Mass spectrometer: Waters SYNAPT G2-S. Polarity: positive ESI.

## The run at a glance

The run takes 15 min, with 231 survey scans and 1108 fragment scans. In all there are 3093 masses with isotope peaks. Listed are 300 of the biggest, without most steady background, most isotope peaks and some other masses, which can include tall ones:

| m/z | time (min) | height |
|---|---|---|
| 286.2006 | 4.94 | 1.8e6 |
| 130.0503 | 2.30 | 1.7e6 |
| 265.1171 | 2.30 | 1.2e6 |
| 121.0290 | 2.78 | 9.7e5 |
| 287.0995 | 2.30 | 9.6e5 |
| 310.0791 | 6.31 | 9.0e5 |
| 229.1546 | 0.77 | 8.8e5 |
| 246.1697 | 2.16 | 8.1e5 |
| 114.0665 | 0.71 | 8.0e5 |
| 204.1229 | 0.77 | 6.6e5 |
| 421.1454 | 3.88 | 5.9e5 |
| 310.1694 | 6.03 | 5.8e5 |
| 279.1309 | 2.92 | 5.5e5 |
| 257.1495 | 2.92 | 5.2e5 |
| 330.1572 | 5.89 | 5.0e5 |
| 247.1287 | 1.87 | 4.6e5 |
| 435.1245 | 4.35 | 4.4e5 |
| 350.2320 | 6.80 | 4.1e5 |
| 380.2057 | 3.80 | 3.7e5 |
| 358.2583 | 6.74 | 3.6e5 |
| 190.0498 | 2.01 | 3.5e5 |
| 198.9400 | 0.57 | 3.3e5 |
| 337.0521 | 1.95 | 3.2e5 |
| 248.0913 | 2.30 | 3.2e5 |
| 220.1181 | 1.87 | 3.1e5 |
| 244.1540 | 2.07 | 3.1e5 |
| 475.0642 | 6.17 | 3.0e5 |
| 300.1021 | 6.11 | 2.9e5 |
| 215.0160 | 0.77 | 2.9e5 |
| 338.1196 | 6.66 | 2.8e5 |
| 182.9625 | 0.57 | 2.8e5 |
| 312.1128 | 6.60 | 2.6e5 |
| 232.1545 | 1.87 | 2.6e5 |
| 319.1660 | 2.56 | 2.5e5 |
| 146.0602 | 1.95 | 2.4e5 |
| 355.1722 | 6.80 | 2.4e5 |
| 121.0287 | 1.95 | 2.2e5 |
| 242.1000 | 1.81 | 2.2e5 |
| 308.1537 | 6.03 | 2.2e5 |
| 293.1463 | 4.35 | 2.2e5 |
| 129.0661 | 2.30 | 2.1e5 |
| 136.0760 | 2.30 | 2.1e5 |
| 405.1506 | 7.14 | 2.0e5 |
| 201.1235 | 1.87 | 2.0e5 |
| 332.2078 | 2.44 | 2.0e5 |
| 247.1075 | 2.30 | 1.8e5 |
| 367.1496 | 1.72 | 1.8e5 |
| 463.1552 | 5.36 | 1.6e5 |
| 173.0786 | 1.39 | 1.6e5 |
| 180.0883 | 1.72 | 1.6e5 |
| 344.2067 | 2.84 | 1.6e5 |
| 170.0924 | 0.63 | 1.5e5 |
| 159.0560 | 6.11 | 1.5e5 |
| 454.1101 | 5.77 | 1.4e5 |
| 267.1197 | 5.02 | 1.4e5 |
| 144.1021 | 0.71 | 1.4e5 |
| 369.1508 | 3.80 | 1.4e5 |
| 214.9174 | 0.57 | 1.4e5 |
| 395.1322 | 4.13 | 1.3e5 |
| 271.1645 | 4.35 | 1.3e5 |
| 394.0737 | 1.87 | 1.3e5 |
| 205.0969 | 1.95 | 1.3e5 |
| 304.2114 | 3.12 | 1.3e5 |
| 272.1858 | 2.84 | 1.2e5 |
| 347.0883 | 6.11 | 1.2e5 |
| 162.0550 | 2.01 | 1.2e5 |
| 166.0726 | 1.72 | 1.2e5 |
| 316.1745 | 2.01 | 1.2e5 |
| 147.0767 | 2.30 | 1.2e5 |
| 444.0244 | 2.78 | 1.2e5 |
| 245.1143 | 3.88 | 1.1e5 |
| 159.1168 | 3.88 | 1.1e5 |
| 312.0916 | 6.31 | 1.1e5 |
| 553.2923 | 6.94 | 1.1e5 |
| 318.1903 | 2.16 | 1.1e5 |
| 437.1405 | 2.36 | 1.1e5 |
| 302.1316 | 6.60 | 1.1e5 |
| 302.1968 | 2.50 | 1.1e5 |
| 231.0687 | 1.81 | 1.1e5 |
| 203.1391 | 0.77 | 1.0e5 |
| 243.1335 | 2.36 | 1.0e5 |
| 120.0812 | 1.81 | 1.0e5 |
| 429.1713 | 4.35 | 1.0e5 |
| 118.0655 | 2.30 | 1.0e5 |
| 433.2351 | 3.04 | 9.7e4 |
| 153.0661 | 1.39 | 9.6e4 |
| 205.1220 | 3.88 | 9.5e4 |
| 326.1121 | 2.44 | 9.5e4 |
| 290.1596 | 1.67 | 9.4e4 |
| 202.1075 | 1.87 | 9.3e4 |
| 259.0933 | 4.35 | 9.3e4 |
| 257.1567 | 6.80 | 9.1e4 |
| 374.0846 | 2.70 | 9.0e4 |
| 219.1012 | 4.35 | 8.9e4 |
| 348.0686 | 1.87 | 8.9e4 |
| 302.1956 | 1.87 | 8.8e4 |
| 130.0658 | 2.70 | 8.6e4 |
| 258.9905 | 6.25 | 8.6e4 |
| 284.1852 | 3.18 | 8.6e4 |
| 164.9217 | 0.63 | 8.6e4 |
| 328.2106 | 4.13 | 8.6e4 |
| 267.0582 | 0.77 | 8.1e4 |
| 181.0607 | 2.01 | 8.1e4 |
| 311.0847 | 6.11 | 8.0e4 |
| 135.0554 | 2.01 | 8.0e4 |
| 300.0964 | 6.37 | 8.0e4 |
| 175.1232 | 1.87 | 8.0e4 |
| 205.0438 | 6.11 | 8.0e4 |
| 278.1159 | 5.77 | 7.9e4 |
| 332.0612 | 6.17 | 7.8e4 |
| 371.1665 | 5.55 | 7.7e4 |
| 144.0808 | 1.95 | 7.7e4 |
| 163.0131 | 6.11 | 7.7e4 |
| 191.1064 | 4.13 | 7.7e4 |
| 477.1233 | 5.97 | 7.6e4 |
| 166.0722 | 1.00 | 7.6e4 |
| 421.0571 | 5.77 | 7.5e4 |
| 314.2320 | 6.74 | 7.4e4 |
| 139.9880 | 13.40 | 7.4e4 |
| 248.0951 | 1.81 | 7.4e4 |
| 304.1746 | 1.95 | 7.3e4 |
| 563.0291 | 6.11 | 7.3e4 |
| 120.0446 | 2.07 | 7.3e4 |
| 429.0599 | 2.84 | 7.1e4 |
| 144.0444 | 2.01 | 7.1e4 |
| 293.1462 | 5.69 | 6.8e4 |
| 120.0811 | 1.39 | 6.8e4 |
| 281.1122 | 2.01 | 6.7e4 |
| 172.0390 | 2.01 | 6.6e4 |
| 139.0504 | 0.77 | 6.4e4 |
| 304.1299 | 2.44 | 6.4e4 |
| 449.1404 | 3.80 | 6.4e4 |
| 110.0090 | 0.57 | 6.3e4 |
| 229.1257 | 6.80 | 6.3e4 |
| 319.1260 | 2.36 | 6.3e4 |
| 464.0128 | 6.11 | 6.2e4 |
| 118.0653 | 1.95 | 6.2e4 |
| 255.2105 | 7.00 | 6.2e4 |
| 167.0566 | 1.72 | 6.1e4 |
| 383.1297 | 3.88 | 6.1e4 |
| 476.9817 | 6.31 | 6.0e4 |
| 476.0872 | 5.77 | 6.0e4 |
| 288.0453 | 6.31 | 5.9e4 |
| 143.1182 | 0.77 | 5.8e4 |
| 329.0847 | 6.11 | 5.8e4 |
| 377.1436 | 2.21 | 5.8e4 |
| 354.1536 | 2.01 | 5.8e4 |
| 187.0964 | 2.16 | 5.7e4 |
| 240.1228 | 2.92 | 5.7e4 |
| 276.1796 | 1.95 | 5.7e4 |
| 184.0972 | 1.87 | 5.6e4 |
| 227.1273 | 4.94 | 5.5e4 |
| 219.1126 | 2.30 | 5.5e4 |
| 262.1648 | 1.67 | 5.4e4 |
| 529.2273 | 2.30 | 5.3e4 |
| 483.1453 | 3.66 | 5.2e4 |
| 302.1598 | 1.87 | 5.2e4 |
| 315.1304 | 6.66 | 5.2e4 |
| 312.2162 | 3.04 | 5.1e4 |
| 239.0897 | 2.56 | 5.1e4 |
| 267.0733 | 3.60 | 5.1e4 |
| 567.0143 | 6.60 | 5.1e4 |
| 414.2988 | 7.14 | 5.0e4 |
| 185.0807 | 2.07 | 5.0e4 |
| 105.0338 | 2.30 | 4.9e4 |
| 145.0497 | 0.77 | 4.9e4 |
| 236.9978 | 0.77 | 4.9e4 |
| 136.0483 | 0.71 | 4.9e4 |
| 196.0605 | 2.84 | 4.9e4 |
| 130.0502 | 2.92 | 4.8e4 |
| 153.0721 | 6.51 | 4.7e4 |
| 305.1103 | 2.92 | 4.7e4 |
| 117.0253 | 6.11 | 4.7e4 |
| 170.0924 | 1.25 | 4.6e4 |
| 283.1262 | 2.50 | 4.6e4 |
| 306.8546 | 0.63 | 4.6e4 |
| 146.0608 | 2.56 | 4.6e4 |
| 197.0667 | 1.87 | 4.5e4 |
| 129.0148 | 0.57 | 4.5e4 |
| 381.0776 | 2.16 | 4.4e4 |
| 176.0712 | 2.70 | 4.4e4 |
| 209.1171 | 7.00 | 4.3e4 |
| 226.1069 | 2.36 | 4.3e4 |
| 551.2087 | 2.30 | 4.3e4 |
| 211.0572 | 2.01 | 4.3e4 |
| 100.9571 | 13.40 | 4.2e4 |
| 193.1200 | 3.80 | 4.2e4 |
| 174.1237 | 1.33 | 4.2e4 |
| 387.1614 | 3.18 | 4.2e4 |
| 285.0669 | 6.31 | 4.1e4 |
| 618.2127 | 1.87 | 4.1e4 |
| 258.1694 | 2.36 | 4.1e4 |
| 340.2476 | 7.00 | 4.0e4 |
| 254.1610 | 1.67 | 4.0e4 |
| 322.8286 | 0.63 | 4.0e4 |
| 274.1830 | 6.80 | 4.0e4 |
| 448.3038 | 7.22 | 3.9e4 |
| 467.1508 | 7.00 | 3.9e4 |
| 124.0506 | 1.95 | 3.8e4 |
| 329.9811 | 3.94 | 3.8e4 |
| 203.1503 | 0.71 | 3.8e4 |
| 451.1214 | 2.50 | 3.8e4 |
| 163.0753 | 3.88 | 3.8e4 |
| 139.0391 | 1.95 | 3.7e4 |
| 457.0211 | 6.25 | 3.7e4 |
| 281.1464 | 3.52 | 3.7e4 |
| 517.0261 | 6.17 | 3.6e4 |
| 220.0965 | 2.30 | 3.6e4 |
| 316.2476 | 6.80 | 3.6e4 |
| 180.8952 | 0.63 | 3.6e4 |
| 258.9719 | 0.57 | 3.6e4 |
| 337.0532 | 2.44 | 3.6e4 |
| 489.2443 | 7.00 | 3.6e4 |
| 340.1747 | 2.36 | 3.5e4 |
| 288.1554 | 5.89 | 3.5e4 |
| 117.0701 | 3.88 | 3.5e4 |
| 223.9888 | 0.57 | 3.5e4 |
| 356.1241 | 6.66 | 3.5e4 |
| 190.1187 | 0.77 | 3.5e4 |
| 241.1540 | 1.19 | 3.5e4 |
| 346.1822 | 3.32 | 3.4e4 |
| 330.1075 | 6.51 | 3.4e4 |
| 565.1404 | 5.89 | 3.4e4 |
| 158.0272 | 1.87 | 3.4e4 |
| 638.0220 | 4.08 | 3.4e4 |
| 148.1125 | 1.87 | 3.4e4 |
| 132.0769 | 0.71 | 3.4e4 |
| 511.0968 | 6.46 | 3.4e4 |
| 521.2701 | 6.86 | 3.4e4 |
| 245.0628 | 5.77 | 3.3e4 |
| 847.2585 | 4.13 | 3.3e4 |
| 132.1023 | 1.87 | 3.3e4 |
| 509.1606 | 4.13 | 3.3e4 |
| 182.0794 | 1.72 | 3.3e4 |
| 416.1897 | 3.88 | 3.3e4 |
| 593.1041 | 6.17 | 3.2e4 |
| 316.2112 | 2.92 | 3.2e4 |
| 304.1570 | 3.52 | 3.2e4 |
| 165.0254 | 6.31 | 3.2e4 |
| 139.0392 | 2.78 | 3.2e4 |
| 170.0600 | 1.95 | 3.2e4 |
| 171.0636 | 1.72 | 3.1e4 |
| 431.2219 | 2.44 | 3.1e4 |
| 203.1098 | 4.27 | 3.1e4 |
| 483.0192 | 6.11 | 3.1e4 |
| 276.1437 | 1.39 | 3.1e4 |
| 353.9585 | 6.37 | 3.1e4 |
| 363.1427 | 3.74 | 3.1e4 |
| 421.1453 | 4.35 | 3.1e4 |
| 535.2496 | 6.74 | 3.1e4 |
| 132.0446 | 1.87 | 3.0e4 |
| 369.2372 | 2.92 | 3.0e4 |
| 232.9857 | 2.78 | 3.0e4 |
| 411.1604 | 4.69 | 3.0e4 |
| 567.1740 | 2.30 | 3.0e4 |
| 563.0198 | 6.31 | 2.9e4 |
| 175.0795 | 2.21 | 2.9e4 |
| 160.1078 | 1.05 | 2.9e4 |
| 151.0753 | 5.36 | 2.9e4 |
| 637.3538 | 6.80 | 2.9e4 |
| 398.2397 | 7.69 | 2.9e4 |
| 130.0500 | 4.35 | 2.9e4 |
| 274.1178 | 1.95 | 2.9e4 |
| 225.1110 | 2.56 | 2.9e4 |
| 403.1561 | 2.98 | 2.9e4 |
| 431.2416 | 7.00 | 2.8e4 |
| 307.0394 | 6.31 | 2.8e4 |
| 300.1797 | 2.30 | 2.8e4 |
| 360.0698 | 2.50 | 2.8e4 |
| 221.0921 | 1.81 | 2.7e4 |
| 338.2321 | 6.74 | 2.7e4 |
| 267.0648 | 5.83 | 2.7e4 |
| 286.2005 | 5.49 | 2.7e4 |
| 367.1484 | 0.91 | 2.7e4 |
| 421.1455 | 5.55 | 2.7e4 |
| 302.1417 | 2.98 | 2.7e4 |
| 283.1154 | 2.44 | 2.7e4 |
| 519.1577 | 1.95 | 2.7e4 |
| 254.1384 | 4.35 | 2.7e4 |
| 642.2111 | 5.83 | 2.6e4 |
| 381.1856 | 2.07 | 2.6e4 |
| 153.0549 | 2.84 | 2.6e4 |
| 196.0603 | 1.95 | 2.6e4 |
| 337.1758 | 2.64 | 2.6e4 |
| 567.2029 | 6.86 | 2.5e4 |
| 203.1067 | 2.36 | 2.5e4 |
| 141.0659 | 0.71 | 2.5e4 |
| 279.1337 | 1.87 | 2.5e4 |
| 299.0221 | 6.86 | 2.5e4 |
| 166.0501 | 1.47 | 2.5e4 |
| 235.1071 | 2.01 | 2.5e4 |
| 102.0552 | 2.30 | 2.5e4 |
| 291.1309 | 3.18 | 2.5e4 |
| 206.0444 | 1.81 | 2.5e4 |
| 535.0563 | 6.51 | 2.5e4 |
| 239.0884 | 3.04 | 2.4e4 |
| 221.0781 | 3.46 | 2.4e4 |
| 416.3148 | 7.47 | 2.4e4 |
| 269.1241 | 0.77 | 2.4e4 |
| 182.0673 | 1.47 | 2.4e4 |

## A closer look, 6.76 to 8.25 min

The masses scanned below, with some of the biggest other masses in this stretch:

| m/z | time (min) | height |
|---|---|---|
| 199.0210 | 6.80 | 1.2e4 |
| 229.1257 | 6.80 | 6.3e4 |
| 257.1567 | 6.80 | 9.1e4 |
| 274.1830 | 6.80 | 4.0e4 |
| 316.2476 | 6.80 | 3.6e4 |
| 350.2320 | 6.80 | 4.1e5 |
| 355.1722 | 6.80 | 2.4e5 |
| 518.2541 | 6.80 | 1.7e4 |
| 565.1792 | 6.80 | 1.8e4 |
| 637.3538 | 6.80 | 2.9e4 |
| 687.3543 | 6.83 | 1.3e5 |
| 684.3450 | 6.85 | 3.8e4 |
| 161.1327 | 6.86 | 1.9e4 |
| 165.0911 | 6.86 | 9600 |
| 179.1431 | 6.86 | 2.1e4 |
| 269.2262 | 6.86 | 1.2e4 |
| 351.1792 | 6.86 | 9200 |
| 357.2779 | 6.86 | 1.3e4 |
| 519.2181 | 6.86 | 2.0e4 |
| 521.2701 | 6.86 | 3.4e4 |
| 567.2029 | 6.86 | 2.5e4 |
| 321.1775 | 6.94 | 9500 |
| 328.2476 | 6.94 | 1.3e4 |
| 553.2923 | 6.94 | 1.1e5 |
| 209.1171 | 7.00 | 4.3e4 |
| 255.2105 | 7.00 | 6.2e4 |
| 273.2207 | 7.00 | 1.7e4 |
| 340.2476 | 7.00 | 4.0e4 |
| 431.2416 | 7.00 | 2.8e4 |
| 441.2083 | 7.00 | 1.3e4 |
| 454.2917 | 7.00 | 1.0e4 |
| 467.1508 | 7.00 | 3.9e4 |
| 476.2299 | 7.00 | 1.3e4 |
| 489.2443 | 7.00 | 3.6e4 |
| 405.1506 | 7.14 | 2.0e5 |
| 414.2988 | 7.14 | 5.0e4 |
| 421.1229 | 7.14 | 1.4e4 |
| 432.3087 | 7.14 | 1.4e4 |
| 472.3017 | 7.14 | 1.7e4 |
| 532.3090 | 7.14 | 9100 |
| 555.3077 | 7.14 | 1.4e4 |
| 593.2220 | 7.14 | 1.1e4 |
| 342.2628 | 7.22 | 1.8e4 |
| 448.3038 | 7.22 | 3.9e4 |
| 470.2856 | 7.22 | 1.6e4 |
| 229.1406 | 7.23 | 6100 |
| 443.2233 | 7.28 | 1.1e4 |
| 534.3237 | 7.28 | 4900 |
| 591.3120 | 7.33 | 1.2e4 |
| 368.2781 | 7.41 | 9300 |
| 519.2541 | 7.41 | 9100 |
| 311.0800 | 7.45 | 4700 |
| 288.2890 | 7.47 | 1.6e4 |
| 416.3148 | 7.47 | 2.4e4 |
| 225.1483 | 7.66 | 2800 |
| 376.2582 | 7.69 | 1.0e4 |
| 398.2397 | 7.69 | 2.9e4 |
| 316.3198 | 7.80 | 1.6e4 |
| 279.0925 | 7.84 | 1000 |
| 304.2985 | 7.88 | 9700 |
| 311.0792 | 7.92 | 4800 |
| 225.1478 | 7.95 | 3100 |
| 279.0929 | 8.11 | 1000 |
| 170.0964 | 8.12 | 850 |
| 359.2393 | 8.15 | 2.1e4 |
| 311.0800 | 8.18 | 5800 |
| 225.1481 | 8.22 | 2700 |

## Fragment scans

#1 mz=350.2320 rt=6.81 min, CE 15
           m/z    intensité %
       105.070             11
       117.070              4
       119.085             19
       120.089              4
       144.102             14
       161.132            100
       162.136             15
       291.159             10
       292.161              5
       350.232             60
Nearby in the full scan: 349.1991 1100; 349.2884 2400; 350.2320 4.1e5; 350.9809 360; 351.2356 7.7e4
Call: Likely formula C20H31NO4 ([M+H]+, ion C20H32NO4+). Estimated probability 0.86.
Annotated peaks:
  350.232 precursor
  291.159 C17H23O4+ (loss of C3H9N)
  161.132 C12H17+
  144.102 C7H14NO2+
  119.085 C9H11+
  105.070 C8H9+
Candidates for C20H31NO4 [M+H]+, with the chance of each:
  CC(C)Cc1ccc(C(C)C(=O)OC(CC(=O)[O-])C[N+](C)(C)C)cc1 (in silico) (0.20)
  other (0.80)

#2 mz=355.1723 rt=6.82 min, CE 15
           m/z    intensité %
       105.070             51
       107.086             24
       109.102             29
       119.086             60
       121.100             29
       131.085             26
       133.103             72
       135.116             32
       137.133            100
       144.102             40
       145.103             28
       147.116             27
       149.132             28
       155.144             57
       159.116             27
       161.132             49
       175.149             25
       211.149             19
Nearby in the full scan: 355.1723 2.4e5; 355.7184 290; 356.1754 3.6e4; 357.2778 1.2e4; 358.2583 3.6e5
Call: Likely formula C16H28O7 ([M+Na]+, ion C16H28NaO7+). This scan alone may not settle the call. Estimated probability 0.80.
Annotated peaks:
  175.149 C13H19+
  161.132 C12H17+
  159.116 C12H15+
  155.144 C10H19O+
  147.116 C11H15+
  137.133 C10H17+
  135.116 C10H15+
  133.103 C10H13+
  131.085 C10H11+
  121.100 C9H13+
  119.086 C9H11+
  109.102 C8H13+
  107.086 C8H11+
  105.070 C8H9+
Candidates for C16H28O7 [M+Na]+, with the chance of each:
  CC1CCC(C(C)C)C(OC2OC(C(=O)O)C(O)C(O)C2O)C1 (0.23)
  other (0.77)

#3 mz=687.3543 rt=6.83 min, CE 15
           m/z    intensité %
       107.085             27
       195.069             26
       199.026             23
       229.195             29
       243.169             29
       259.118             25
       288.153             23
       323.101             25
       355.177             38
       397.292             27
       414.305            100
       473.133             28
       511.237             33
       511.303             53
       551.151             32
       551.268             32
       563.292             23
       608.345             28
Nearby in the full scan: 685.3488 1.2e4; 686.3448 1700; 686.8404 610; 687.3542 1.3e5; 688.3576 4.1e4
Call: Tentative composition C32H56NaO14+. This scan alone may not settle the call.

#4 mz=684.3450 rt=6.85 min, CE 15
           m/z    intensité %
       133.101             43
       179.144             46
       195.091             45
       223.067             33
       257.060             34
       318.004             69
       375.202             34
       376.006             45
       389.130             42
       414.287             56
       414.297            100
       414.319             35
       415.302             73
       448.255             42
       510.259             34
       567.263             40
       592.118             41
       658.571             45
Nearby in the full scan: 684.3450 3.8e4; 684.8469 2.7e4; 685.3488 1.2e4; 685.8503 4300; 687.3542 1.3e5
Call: Formula candidates: C34H55NO11P+, score 0.23.

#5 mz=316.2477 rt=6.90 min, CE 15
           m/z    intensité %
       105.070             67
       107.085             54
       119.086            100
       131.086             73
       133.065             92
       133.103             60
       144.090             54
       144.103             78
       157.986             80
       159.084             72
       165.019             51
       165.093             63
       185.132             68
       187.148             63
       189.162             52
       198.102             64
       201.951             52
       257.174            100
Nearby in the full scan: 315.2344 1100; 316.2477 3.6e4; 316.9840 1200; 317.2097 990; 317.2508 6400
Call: Tentative composition C17H34NO4+. Much of the strong signal is not assigned to this ion.

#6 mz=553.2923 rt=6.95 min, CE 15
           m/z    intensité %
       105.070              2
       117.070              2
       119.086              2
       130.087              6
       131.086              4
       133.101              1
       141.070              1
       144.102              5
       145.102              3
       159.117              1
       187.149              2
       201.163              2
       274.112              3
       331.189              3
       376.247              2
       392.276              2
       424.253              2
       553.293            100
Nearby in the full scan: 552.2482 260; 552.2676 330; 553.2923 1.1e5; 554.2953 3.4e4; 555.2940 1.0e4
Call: Precursor loses C5H7NO3 to 424.253. Low-mass fragments fit 159.117 C12H15+, 141.070 C11H9+, 131.086 C10H11+, 119.086 C9H11+, 117.070 C9H9+, 105.070 C8H9+.

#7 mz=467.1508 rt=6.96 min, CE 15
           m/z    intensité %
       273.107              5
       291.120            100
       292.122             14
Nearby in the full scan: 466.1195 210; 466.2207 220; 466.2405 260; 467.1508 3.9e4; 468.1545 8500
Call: Tentative composition C20H28NaO11+. Estimated probability 0.63.
Annotated peaks:
  291.120 C14H20NaO5+

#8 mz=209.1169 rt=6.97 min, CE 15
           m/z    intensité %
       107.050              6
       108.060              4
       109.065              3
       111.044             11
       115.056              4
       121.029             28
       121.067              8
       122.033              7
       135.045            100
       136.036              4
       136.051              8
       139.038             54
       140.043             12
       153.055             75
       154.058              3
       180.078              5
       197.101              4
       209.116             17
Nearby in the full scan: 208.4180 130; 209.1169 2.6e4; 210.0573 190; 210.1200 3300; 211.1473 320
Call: Likely formula C12H16O3 ([M+H]+, ion C12H17O3+). Estimated probability 0.84.
Annotated peaks:
  209.116 precursor
  153.055 C8H9O3+ (loss of C4H8)
  139.038 C7H7O3+ (loss of C5H10)
  135.045 C8H7O2+ (loss of C4H10O)
  121.029 C7H5O2+ (loss of C5H12O)
  111.044 C6H7O2+ (loss of C6H10O)
  107.050 C7H7O+

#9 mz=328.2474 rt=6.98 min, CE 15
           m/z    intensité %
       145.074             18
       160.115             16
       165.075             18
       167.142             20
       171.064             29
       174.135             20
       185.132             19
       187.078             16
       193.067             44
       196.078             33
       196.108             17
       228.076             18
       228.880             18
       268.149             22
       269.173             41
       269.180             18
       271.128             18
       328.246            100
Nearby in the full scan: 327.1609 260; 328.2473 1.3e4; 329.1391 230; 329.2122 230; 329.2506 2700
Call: Tentative composition C18H34NO4+. This scan alone may not settle the call. Much of the strong signal is not assigned to this ion.

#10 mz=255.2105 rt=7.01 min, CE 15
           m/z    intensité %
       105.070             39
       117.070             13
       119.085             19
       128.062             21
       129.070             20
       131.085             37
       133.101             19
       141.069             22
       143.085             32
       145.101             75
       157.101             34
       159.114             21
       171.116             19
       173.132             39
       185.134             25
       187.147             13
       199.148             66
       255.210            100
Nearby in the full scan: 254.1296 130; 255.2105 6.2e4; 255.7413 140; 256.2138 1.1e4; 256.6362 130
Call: Ion formula C19H27+; adduct and structure open. Estimated probability 0.97.
Annotated peaks:
  255.210 precursor
  199.148 C15H19+ (loss of C4H8)
  187.147 C14H19+ (loss of C5H8)
  185.134 C14H17+ (loss of C5H10)
  173.132 C13H17+ (loss of C6H10)
  171.116 C13H15+ (loss of C6H12)
  157.101 C12H13+ (loss of C7H14)
  145.101 C11H13+
  143.085 C11H11+
  141.069 C11H9+
  133.101 C10H13+
  131.085 C10H11+
  129.070 C10H9+
  119.085 C9H11+
  117.070 C9H9+
  105.070 C8H9+

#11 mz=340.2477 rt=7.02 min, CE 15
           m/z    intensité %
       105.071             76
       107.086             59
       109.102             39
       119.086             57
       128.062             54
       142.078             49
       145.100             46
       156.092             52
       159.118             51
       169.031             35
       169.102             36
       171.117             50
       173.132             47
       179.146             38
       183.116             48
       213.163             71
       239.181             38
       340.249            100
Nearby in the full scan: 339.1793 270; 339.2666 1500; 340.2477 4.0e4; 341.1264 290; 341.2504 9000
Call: Tentative composition C19H34NO4+. This scan alone may not settle the call. Estimated probability 0.80.
Annotated peaks:
  340.249 precursor
  239.181 C18H23+
  213.163 C16H21+
  183.116 C14H15+
  173.132 C13H17+
  171.117 C13H15+
  169.102 C13H13+
  159.118 C12H15+
  145.100 C11H13+
  119.086 C9H11+
  109.102 C8H13+
  107.086 C8H11+
  105.071 C8H9+

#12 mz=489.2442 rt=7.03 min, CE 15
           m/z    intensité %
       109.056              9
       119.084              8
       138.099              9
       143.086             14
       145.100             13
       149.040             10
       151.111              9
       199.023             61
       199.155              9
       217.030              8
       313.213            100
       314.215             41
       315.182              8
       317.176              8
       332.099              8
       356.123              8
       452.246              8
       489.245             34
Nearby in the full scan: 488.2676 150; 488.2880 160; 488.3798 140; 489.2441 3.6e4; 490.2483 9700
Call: [M+Na]+ of C25H38O8; a weak lead is Androsterone glucuronide, CC12CCC3C(CCC4CC(OC5OC(C(=O)O)C(O)C(O)C5O)CCC43C)C1CCC2=O or something close to it. This scan alone may not settle the call. Estimated probability 0.53.
Annotated peaks:
  489.245 precursor
  317.176 C19H25O4+
  315.182 C16H27O6+
  313.213 C19H30NaO2+
  151.111 C10H15O+
  143.086 C11H11+

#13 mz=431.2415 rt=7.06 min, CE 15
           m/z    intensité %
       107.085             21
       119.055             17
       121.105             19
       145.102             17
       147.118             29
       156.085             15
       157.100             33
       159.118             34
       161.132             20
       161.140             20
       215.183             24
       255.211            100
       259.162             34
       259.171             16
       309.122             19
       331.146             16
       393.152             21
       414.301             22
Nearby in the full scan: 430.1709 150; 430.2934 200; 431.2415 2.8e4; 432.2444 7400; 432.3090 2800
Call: Tentative composition C25H35O6+.

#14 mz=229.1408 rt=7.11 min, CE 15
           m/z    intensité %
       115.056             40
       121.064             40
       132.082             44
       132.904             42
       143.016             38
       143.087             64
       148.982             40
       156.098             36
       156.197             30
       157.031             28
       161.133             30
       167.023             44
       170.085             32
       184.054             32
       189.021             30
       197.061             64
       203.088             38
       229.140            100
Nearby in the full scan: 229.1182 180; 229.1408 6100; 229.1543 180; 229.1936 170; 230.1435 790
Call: Tentative composition C10H22NaO4+. May be an in-source fragment. Much of the strong signal is not assigned to this ion.

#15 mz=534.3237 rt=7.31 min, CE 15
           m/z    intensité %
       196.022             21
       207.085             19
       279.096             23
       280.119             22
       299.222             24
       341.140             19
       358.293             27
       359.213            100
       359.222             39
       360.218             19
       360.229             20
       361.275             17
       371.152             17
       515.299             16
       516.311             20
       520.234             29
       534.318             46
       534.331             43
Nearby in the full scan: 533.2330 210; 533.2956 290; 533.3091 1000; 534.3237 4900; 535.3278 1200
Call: Precursor loses H2O to 516.311, C6H8O6 to 358.293.

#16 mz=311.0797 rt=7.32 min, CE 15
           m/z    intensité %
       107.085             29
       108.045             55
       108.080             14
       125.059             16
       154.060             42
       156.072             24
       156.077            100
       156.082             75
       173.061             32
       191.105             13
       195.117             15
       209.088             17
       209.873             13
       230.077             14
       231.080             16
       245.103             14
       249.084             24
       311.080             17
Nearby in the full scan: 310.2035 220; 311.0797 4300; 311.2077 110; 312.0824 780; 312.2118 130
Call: [M+H]+ of C12H14N4O4S; best candidate, uncertain: Sulfadimethoxine, COc1cc(NS(=O)(=O)c2ccc(N)cc2)nc(OC)n1. Estimated probability 0.52. Class: Benzene and substituted derivatives. This scan alone may not settle the call.
Annotated peaks:
  311.080 precursor
  245.103 C12H13N4O2+ (loss of H2O2S)
  156.082 C11H10N+
  156.077 C6H10N3O2+
  125.059 C7H9O2+
  108.080 C7H10N+
  108.045 C6H6NO+
  107.085 C8H11+
Candidates for C12H14N4O4S [M+H]+, with the chance of each:
  Sulfadimethoxine, COc1cc(NS(=O)(=O)c2ccc(N)cc2)nc(OC)n1 (0.52)
  Sulfadoxine, COc1ncnc(NS(=O)(=O)c2ccc(N)cc2)c1OC (0.12)
  sulphamoprine, COc1cc(OC)nc(NS(=O)(=O)c2ccc(N)cc2)n1 (0.08)
  other (0.28)

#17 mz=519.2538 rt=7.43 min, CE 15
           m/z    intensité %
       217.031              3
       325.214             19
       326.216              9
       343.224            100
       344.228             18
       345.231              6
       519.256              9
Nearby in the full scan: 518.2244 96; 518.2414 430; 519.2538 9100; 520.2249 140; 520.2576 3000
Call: Likely formula C26H40O9 ([M+Na]+, ion C26H40NaO9+). Estimated probability 0.98.
Annotated peaks:
  519.256 precursor
  343.224 C20H32NaO3+

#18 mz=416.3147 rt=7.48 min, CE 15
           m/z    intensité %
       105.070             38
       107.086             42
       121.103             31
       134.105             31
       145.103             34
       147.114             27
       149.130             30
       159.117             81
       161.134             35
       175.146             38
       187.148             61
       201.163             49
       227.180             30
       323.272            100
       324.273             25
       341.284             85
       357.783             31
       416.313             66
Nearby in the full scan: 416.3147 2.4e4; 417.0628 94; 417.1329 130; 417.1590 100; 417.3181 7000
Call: Ion formula C26H42NO3+; adduct and structure open. Estimated probability 0.93. Class: Steroids and steroid derivatives.
Annotated peaks:
  416.313 precursor
  341.284 C24H37O+ (loss of C2H5NO2)
  323.272 C24H35+ (loss of C2H7NO3)
  227.180 C17H23+
  201.163 C15H21+
  187.148 C14H19+
  161.134 C12H17+
  159.117 C12H15+
  145.103 C11H13+
  107.086 C8H11+
  105.070 C8H9+

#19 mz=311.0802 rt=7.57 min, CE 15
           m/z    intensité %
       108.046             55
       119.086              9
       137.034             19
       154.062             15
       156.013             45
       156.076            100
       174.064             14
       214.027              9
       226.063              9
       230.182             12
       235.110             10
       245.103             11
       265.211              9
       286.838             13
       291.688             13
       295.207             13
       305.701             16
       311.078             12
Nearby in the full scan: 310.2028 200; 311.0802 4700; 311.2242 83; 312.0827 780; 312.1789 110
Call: [M+H]+ of C12H14N4O4S, probably Sulfadimethoxine, COc1cc(NS(=O)(=O)c2ccc(N)cc2)nc(OC)n1. Estimated probability 0.74. Class: Benzene and substituted derivatives.
Annotated peaks:
  311.078 precursor
  245.103 C12H13N4O2+ (loss of H2O2S)
  214.027 C7H8N3O3S+ (loss of C5H7NO)
  156.076 C6H10N3O2+ (*Nc1cc(OC)nc(OC)n1)
  154.062 C6H8N3O2+ (*Nc1cc(OC)nc(OC)n1)
  137.034 C6H5N2O2+
  119.086 C9H11+
  108.046 C6H6NO+
Candidates for C12H14N4O4S [M+H]+, with the chance of each:
  Sulfadimethoxine, COc1cc(NS(=O)(=O)c2ccc(N)cc2)nc(OC)n1 (0.74)
  Sulfadoxine, COc1ncnc(NS(=O)(=O)c2ccc(N)cc2)c1OC (0.10)
  sulphamoprine, COc1cc(OC)nc(NS(=O)(=O)c2ccc(N)cc2)n1 (0.09)
  other (0.07)

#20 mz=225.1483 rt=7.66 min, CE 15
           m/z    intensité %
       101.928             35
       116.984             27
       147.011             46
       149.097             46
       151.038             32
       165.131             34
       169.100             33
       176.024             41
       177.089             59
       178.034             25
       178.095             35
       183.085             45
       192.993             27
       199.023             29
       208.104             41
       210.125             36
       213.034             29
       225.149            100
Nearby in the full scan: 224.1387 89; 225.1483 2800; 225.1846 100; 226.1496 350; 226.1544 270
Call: Tentative composition C13H21O3+. Much of the strong signal is not assigned to this ion.

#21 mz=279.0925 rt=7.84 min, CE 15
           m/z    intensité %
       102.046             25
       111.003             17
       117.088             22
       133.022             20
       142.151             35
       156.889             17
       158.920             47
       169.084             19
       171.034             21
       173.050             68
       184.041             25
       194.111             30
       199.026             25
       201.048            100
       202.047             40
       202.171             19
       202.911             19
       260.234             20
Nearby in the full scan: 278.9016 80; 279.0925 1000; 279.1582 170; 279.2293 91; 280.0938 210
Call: [M+H]+ of C18H15OP; best candidate, uncertain: Triphenylphosphine oxide, O=P(c1ccccc1)(c1ccccc1)c1ccccc1. Much of the strong signal is not assigned to this ion.

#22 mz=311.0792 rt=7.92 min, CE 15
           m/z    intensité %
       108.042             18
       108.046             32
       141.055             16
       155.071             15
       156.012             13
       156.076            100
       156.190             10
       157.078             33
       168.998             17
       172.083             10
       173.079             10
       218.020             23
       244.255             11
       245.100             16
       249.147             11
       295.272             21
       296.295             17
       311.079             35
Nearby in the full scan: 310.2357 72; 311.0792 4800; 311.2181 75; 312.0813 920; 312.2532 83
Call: [M+H]+ of C12H14N4O4S, probably Sulfadimethoxine, COc1cc(NS(=O)(=O)c2ccc(N)cc2)nc(OC)n1. Estimated probability 0.85. Class: Benzene and substituted derivatives.
Annotated peaks:
  311.079 precursor
  156.076 C6H10N3O2+ (*Nc1cc(OC)nc(OC)n1)
  156.012 C6H6NO2S+ (*S(=O)(=O)c1ccc(N)cc1)
  155.071 C8H11O3+
  141.055 C7H9O3+
Candidates for C12H14N4O4S [M+H]+, with the chance of each:
  Sulfadimethoxine, COc1cc(NS(=O)(=O)c2ccc(N)cc2)nc(OC)n1 (0.85)
  sulphamoprine, COc1cc(OC)nc(NS(=O)(=O)c2ccc(N)cc2)n1 (0.06)
  Sulfadoxine, COc1ncnc(NS(=O)(=O)c2ccc(N)cc2)c1OC (0.05)
  other (0.04)

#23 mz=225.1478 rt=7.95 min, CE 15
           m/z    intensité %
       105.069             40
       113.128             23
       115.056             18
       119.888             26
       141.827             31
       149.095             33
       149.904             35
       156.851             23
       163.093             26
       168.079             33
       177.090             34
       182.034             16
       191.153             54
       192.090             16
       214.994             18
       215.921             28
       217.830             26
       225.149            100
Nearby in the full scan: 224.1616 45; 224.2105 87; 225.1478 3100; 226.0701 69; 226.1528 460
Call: Tentative composition C13H21O3+. This scan alone may not settle the call. Much of the strong signal is not assigned to this ion.

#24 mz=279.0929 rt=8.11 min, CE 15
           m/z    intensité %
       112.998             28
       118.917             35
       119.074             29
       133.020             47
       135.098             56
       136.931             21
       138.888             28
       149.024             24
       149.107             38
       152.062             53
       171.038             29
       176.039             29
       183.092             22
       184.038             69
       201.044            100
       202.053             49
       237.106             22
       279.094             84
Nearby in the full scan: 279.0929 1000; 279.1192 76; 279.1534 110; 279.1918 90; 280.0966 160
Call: Tentative composition C18H16OP+. Much of the strong signal is not assigned to this ion.

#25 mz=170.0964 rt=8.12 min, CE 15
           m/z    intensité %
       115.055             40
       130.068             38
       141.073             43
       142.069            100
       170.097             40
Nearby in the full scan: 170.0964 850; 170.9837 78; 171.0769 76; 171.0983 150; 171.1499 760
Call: Ion formula C12H12N+; adduct and structure open. Much of the strong signal is not assigned to this ion.

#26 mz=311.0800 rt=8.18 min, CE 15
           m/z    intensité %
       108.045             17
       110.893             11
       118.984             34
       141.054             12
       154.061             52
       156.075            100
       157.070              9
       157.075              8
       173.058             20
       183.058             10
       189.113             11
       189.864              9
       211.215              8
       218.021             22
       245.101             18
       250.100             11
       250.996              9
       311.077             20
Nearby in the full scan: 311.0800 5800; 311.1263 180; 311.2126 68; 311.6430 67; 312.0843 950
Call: Ion formula C12H15N4O4S+; adduct and structure open.

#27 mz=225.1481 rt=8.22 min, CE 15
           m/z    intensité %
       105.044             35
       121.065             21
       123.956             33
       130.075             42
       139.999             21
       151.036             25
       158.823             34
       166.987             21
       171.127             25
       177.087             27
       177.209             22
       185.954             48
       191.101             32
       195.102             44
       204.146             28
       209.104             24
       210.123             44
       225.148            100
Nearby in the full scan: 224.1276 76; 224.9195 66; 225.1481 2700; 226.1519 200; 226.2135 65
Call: Tentative composition C13H21O3+. The call may need more than this one scan. Much of the strong signal is not assigned to this ion.

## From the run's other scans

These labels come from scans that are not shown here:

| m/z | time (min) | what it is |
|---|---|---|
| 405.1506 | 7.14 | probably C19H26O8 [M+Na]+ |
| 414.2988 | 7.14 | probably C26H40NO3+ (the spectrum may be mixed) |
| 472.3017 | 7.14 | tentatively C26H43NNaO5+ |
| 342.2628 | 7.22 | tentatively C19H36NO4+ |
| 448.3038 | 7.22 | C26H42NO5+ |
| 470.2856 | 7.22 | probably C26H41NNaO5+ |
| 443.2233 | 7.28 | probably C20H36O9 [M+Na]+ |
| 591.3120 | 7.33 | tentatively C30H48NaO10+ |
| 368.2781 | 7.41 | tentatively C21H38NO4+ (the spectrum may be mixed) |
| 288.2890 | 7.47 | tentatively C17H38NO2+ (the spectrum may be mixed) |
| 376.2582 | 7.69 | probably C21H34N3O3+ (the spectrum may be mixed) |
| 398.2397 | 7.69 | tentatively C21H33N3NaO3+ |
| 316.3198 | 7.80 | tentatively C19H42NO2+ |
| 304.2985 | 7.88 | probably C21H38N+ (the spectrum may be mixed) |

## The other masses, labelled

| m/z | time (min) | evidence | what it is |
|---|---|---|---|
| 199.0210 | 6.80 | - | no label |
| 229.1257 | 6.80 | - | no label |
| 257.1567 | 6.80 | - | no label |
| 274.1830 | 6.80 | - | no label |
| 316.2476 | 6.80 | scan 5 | tentatively C17H34NO4+ (the spectrum may be mixed) |
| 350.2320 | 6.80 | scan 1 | probably C20H31NO4 [M+H]+ |
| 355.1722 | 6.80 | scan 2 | probably C16H28O7 [M+Na]+ |
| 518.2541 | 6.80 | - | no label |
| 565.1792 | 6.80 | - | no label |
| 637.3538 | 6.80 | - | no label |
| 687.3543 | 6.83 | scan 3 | tentatively C32H56NaO14+ |
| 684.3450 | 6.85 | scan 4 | no label |
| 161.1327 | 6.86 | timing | probably an in-source fragment of the molecule that gives 350.2320 (C20H31NO4) |
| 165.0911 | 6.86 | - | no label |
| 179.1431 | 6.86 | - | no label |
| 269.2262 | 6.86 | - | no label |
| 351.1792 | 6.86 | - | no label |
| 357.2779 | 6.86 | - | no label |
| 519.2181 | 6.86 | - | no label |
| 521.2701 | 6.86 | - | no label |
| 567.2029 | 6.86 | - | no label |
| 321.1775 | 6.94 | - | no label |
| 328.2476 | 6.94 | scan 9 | tentatively C18H34NO4+ (the spectrum may be mixed) |
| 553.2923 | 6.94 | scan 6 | no label |
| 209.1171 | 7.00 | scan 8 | probably C12H16O3 [M+H]+ |
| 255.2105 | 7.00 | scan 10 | C19H27+ |
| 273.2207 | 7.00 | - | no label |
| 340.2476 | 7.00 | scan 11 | tentatively C19H34NO4+ |
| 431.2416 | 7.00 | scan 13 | tentatively C25H35O6+ |
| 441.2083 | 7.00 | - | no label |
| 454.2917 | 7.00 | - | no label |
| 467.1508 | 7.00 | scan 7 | tentatively C20H28NaO11+ |
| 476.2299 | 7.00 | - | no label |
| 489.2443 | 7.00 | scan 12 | tentatively Androsterone glucuronide or an isomer, C25H38O8 [M+Na]+ |
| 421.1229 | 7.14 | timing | probably [M+K]+ of the molecule that gives 405.1506 (C19H26O8) |
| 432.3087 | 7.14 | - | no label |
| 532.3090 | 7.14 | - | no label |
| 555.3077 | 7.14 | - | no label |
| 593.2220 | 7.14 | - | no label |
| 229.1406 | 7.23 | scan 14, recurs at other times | tentatively C10H22NaO4+ (the spectrum may be mixed) (perhaps background, or a peak's tail) |
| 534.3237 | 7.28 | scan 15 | no label |
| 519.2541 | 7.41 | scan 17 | probably C26H40O9 [M+Na]+ |
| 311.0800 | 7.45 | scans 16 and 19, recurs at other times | likely Sulfadimethoxine, C12H14N4O4S [M+H]+, often an added standard (perhaps background, or a peak's tail) |
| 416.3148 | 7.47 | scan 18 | C26H42NO3+ |
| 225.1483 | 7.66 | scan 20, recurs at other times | tentatively C13H21O3+ (the spectrum may be mixed) (perhaps background, or a peak's tail) |
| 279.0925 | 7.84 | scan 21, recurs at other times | tentatively Triphenylphosphine oxide, C18H15OP [M+H]+ (the spectrum may be mixed), usually a lab contaminant (perhaps background, or a peak's tail) |
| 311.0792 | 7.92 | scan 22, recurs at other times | likely Sulfadimethoxine, C12H14N4O4S [M+H]+, often an added standard (perhaps background, or a peak's tail) |
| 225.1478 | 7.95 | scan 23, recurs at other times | tentatively C13H21O3+ (the spectrum may be mixed) (perhaps background, or a peak's tail) |
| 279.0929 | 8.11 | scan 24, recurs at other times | tentatively C18H16OP+ (the spectrum may be mixed) (perhaps background, or a peak's tail) |
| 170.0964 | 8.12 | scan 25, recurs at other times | probably C12H12N+ (the spectrum may be mixed) (perhaps background, or a peak's tail) |
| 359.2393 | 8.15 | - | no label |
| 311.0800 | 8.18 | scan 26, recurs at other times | probably C12H15N4O4S+ (perhaps background, or a peak's tail) |
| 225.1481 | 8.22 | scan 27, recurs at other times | tentatively C13H21O3+ (the spectrum may be mixed) (perhaps background, or a peak's tail) |

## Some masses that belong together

- At 6.80 min, 2 masses probably come from one molecule, C20H31NO4: 350.2320 [M+H]+ and 161.1327 fragment.
- At 7.14 min, 2 masses probably come from one molecule, C19H26O8: 405.1506 [M+Na]+ and 421.1229 [M+K]+.